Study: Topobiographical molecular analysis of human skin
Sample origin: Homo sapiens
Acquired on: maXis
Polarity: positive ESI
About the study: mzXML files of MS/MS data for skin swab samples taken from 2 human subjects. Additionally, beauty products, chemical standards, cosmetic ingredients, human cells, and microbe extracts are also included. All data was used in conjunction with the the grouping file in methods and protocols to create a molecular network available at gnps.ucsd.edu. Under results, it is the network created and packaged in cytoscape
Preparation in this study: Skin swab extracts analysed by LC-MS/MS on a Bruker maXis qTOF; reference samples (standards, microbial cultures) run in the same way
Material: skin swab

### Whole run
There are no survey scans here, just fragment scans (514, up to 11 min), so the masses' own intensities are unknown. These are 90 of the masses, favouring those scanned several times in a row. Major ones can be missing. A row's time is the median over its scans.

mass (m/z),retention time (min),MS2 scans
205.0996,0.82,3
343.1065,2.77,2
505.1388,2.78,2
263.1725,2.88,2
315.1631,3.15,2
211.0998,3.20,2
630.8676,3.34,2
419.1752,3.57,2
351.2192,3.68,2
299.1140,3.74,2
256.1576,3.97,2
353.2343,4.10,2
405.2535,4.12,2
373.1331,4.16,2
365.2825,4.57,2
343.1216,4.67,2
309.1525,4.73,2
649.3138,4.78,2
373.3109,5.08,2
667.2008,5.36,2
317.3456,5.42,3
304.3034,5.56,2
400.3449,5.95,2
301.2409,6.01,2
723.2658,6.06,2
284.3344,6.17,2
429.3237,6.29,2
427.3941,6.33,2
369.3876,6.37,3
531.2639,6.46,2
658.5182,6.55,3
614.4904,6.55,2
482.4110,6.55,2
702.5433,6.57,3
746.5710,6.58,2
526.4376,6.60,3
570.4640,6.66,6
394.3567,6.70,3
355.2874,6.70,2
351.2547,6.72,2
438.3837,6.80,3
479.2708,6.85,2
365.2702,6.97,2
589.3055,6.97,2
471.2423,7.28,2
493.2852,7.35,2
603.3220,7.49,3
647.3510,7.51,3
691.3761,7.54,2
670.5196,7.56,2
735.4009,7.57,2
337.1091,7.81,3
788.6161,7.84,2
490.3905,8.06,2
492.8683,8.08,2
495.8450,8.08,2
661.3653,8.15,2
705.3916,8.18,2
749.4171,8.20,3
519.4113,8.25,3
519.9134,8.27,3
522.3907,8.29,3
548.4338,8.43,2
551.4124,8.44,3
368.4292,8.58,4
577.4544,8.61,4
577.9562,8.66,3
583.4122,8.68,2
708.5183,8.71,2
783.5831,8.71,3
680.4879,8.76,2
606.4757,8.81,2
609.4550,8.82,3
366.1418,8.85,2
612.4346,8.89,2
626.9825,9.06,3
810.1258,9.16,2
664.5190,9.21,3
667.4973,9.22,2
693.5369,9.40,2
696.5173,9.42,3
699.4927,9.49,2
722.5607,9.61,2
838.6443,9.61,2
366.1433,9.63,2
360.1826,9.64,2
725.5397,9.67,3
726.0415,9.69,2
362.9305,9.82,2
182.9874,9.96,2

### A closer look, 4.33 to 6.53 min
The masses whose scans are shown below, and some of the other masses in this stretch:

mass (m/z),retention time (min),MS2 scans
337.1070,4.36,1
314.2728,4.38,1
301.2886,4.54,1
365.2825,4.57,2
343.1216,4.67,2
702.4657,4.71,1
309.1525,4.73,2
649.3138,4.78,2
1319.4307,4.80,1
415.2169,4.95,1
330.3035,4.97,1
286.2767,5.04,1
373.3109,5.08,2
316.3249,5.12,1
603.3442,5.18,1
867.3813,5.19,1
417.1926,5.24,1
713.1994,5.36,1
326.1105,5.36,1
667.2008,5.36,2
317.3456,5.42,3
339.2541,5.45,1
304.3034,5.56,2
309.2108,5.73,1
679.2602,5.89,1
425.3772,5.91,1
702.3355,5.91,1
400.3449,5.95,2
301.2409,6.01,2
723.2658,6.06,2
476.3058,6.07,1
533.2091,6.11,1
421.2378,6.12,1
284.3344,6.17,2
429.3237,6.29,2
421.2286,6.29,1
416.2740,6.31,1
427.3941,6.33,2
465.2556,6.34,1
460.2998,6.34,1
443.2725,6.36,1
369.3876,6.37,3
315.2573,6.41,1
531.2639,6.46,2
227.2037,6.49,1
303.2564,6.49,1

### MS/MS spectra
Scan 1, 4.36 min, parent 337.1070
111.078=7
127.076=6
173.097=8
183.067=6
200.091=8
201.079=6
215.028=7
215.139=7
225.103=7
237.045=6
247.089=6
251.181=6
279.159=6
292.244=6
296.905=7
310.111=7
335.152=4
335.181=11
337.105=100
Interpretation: Best ion formula, uncertain: C18H18NaO5+. This ion alone may not settle the call.

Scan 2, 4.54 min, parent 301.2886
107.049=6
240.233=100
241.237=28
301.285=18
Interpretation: [M+H]+ of C17H36N2O2; a weak lead is lauramidopropyl dimethylamine oxide, CCCCCCCCCCCC(=O)NCCC[N+](C)(C)[O-] or something close to it. (p = 0.61).
Peaks:
107.049 C7H7O+
240.233 C15H30NO+
301.285 C17H37N2O2+ precursor

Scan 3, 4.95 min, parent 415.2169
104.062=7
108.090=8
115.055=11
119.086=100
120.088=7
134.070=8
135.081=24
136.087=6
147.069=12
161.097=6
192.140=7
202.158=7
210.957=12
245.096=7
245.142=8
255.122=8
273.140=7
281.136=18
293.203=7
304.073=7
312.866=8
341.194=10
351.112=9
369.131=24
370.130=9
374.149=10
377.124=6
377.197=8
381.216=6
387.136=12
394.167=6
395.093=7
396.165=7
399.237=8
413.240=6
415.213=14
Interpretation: Best ion formula, uncertain: C22H28FN4O3+. A better scan would help confirm this. (p = 0.57).
Peaks:
104.062 C3H7FN3+
161.097 C8H14FO2+
192.140 C9H19FNO2+
245.096 C15H14FO2+
245.142 C15H18FN2+
415.213 C22H28FN4O3+ precursor

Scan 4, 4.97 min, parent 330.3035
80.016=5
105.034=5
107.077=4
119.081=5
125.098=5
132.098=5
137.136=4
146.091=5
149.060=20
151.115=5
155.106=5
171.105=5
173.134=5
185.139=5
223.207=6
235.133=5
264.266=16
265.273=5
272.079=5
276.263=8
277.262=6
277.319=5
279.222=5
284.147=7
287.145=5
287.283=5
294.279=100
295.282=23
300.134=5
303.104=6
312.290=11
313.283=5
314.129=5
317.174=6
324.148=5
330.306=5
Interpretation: Best ion formula, uncertain: C19H40NO3+. (p = 0.50).
Peaks:
155.106 C9H15O2+
264.266 C18H34N+
294.279 C19H36NO+
312.290 C19H38NO2+

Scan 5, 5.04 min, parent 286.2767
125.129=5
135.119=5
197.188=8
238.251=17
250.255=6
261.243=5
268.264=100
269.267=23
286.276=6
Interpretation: Ion C17H36NO2+, likely [M+H]+ of C17H35NO2; structure open. (p = 0.83).
Peaks:
197.188 C13H25O+
238.251 C16H32N+
268.264 C17H34NO+
286.276 C17H36NO2+ precursor

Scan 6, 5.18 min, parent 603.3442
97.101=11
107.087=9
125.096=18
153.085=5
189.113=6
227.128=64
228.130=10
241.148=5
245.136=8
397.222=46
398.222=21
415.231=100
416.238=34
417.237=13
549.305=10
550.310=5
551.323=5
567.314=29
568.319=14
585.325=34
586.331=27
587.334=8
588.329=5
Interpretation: Best ion formula, uncertain: C30H51O12+.
Peaks:
97.101 C7H13+
125.096 C8H13O+
189.113 C9H17O4+
227.128 C12H19O4+
245.136 C12H21O5+
397.222 C21H33O7+
415.231 C21H35O8+
549.305 C30H45O9+
567.314 C30H47O10+
585.325 C30H49O11+

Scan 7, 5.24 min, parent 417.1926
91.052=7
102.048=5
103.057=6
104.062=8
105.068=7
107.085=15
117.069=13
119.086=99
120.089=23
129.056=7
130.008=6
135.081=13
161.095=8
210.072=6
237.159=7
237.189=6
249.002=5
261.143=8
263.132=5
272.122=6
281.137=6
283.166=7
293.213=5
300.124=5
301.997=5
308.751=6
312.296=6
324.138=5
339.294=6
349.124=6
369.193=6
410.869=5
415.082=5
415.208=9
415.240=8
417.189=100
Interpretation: Best ion formula, uncertain: C23H29O7+. A better scan would help confirm this. (p = 0.76).
Peaks:
91.052 C7H7+
105.068 C8H9+
107.085 C8H11+
117.069 C9H9+
119.086 C9H11+
129.056 C6H9O3+
135.081 C9H11O+
161.095 C11H13O+
281.137 C15H21O5+
283.166 C19H23O2+
349.124 C18H21O7+
417.189 C23H29O7+ precursor

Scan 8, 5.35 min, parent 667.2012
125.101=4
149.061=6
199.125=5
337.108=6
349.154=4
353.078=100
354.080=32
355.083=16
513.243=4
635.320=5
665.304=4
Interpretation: Best ion formula, uncertain: C32H36NaO14+. (p = 0.57)

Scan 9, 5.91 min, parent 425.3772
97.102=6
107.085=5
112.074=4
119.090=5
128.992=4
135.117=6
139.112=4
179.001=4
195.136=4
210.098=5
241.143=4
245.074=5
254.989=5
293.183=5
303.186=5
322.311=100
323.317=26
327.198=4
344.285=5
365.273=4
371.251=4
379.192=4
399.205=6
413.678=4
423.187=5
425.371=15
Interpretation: Best ion formula, uncertain: C25H49N2O3+. A better scan would help confirm this. (p = 0.78).
Peaks:
97.102 C7H13+
107.085 C8H11+
112.074 C6H10NO+
135.117 C10H15+
139.112 C9H15O+
195.136 C12H19O2+
322.311 C21H40NO+
425.371 C25H49N2O3+ precursor
Chance of each structure for C25H48N2O3 [M+H]+:
CCCCCCCCC=CCCCCCCCC(=O)NCCC[N+](C)(C)CC(=O)[O-] 0.44
other 0.56

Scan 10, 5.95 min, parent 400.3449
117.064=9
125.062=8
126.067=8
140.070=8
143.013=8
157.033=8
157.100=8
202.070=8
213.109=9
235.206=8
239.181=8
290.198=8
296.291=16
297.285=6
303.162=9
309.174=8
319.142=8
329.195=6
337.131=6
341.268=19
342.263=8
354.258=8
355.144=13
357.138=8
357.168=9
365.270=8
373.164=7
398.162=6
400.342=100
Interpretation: Best ion formula, uncertain: C23H46NO4+. A better scan would help confirm this.

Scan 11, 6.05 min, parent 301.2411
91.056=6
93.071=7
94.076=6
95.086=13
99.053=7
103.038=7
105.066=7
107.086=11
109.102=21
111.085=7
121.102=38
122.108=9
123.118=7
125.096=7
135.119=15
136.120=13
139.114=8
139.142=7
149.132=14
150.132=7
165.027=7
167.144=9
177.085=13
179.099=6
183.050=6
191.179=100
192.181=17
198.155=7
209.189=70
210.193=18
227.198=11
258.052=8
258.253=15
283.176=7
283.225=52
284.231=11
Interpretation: Ion C17H33O4+, likely [M+H]+ of C17H32O4; structure open. (p = 0.79).
Peaks:
93.071 C7H9+
95.086 C7H11+
103.038 C4H7O3+
107.086 C8H11+
109.102 C8H13+
121.102 C9H13+
123.118 C9H15+
125.096 C8H13O+
149.132 C11H17+
167.144 C11H19O+
191.179 C14H23+
209.189 C14H25O+
227.198 C14H27O2+
283.225 C17H31O3+

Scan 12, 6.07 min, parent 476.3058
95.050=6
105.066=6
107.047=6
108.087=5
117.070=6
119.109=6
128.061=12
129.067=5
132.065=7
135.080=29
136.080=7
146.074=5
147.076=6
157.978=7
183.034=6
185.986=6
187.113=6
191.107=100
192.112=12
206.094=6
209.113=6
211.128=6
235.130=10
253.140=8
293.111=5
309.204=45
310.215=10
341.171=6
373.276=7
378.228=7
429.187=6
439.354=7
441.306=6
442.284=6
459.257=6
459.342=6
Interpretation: Best ion formula, uncertain: C27H42NO6+. (p = 0.51).
Peaks:
95.050 C6H7O+
107.047 C7H7O+
117.070 C9H9+
135.080 C9H11O+
187.113 C13H15O+
191.107 C12H15O2+
206.094 C15H12N+
235.130 C14H19O3+
253.140 C14H21O4+
309.204 C18H29O4+
310.215 C21H28NO+
378.228 C21H32NO5+
Chance of each structure for C27H38O6 [M+NH4]+:
CCCCOCCOCC(O)COc1ccc(C(C)(C)c2ccc(OCC3CO3)cc2)cc1 0.38
other 0.62

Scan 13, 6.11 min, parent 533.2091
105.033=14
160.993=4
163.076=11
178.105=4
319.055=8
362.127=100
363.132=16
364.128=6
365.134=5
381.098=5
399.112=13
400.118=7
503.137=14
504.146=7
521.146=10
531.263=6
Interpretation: [M+H]+ of C26H25FN8O4, probably C#CCN(Cc1cc2c(=O)[nH]c(C)nc2cc1C)c1ccc(C(=O)NC(CCc2nn[nH]n2)C(=O)O)c(F)c1. (p = 0.77). Class: Benzene and substituted derivatives.
Chance of each structure for C26H25FN8O4 [M+H]+:
C#CCN(Cc1cc2c(=O)[nH]c(C)nc2cc1C)c1ccc(C(=O)NC(CCc2nn[nH]n2)C(=O)O)c(F)c1 0.77
other 0.23

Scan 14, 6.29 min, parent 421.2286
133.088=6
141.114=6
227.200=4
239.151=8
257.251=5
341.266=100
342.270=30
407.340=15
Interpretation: Tentatively Tri(butoxyethyl)phosphate, CCCCOCCOP(=O)(OCCOCCCC)OCCOCCCC (C18H39O7P, [M+Na]+). A better scan would help confirm this. (p = 0.66).
Peaks:
227.200 C14H27O2+
341.266 C18H38NaO4+
Chance of each structure for C18H39O7P [M+Na]+:
Tri(butoxyethyl)phosphate, CCCCOCCOP(=O)(OCCOCCCC)OCCOCCCC 0.66
other 0.34

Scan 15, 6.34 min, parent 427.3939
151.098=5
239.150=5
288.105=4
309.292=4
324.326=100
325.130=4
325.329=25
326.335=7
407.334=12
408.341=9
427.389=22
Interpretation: [M+H]+ of C25H50N2O3; a weak lead is carboxymethyl-dimethyl-[3-(octadecanoylamino)propyl]azanium, CCCCCCCCCCCCCCCCCC(=O)NCCC[N+](C)(C)CC(=O)[O-] or something close to it. (p = 0.53).
Peaks:
324.326 C21H42NO+
427.389 C25H51N2O3+ precursor

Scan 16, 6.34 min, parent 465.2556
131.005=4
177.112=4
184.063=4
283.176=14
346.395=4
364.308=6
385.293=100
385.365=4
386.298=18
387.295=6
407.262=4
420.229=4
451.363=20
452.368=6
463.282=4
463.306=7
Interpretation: [M+Na]+ of C20H43O8P; a weak lead is CCCCCCCCCCCCOCCOCCOCCOCCOP(=O)(O)O or something close to it. This ion alone may not settle the call. (p = 0.59).
Peaks:
177.112 C8H17O4+
385.293 C20H42NaO5+

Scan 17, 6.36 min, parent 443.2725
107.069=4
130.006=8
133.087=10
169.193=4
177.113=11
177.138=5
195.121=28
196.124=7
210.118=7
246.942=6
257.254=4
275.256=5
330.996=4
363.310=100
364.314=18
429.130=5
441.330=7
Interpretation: Elutes with scan 16, and the two masses fit one molecule, C20H43O8P, as [M+Na]+ there and [M+H]+ here. That would make the ion C20H44O8P+.
Peaks:
107.069 C4H11O3+
133.087 C6H13O3+
169.193 C12H25+
177.113 C8H17O4+
195.121 C8H19O5+
275.256 C16H35O3+
363.310 C20H43O5+
Chance of each structure for C20H43O8P [M+H]+:
CCCCCCCCCCCCOCCOCCOCCOCCOP(=O)(O)O 0.41
other 0.59

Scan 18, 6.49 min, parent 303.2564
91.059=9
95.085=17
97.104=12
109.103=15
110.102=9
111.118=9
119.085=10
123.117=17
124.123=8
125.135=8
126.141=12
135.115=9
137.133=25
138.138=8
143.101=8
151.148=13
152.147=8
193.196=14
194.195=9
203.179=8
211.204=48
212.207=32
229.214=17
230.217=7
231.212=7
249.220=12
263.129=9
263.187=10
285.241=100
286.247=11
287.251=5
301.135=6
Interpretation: A weak lead: MG 14:0, C17H34O4, [M+H]+. (p = 0.58).
Peaks:
95.085 C7H11+
111.118 C8H15+
119.085 C9H11+
123.117 C9H15+
135.115 C10H15+
137.133 C10H17+
151.148 C11H19+
193.196 C14H25+
203.179 C15H23+
211.204 C14H27O+
229.214 C14H29O2+
231.212 C17H27+
249.220 C17H29O+
285.241 C17H33O3+

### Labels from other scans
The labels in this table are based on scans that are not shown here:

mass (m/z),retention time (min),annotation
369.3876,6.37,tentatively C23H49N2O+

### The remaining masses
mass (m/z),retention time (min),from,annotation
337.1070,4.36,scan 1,tentatively C18H18NaO5+
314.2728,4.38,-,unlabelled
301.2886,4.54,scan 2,"tentatively lauramidopropyl dimethylamine oxide or an isomer, C17H36N2O2 [M+H]+, usually a lab contaminant"
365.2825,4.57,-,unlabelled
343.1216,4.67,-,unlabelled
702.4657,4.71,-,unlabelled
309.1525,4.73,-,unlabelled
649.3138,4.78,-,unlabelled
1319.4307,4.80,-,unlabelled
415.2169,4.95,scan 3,tentatively C22H28FN4O3+
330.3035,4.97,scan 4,tentatively C19H40NO3+
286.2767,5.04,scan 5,probably C17H35NO2 [M+H]+
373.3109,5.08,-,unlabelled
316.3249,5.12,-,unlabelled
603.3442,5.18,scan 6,tentatively C30H51O12+
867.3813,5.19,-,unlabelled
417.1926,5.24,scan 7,tentatively C23H29O7+
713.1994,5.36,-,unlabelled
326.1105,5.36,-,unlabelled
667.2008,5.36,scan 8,tentatively C32H36NaO14+
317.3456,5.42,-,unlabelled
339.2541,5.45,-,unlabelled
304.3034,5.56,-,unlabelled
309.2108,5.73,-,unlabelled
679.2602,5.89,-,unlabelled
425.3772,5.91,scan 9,tentatively C25H49N2O3+
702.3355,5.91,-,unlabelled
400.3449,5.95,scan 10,tentatively C23H46NO4+
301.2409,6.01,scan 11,probably C17H32O4 [M+H]+
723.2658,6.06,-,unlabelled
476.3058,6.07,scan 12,tentatively C27H42NO6+
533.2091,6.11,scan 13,"likely C#CCN(Cc1cc2c(=O)[nH]c(C)nc2cc1C)c1ccc(C(=O)NC(CCc2nn[nH]n2)C(=O)O)c(F)c1, C26H25FN8O4 [M+H]+"
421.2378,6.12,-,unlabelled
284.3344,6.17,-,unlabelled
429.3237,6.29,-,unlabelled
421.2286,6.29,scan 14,"tentatively Tri(butoxyethyl)phosphate, C18H39O7P [M+Na]+, usually a lab contaminant"
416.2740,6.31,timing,"probably [M+NH4]+ of the molecule that gives 421.2286 (tentatively Tri(butoxyethyl)phosphate), usually a lab contaminant"
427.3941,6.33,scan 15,"tentatively carboxymethyl-dimethyl-[3-(octadecanoylamino)propyl]azanium or an isomer, C25H50N2O3 [M+H]+, usually a lab contaminant"
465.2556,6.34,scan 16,"tentatively CCCCCCCCCCCCOCCOCCOCCOCCOP(=O)(O)O or an isomer, C20H43O8P [M+Na]+, usually a lab contaminant"
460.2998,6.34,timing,"probably [M+NH4]+ of the molecule that gives 465.2556 (tentatively CCCCCCCCCCCCOCCOCCOCCOCCOP(=O)(O)O or an isomer), usually a lab contaminant"
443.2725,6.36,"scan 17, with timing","probably [M+H]+ of the molecule that gives 465.2556 (tentatively CCCCCCCCCCCCOCCOCCOCCOCCOP(=O)(O)O or an isomer), usually a lab contaminant"
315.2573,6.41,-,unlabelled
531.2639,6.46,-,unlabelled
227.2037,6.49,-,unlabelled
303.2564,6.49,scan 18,"tentatively MG 14:0, C17H34O4 [M+H]+"

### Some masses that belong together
- At 6.29 min, 2 masses probably come from one molecule, tentatively Tri(butoxyethyl)phosphate (C18H39O7P), usually a lab contaminant: 421.2286 [M+Na]+ and 416.2740 [M+NH4]+.
- At 6.34 min, 3 masses probably come from one molecule, tentatively CCCCCCCCCCCCOCCOCCOCCOCCOP(=O)(O)O or an isomer (C20H43O8P), usually a lab contaminant: 465.2556 [M+Na]+, 443.2725 [M+H]+ and 460.2998 [M+NH4]+.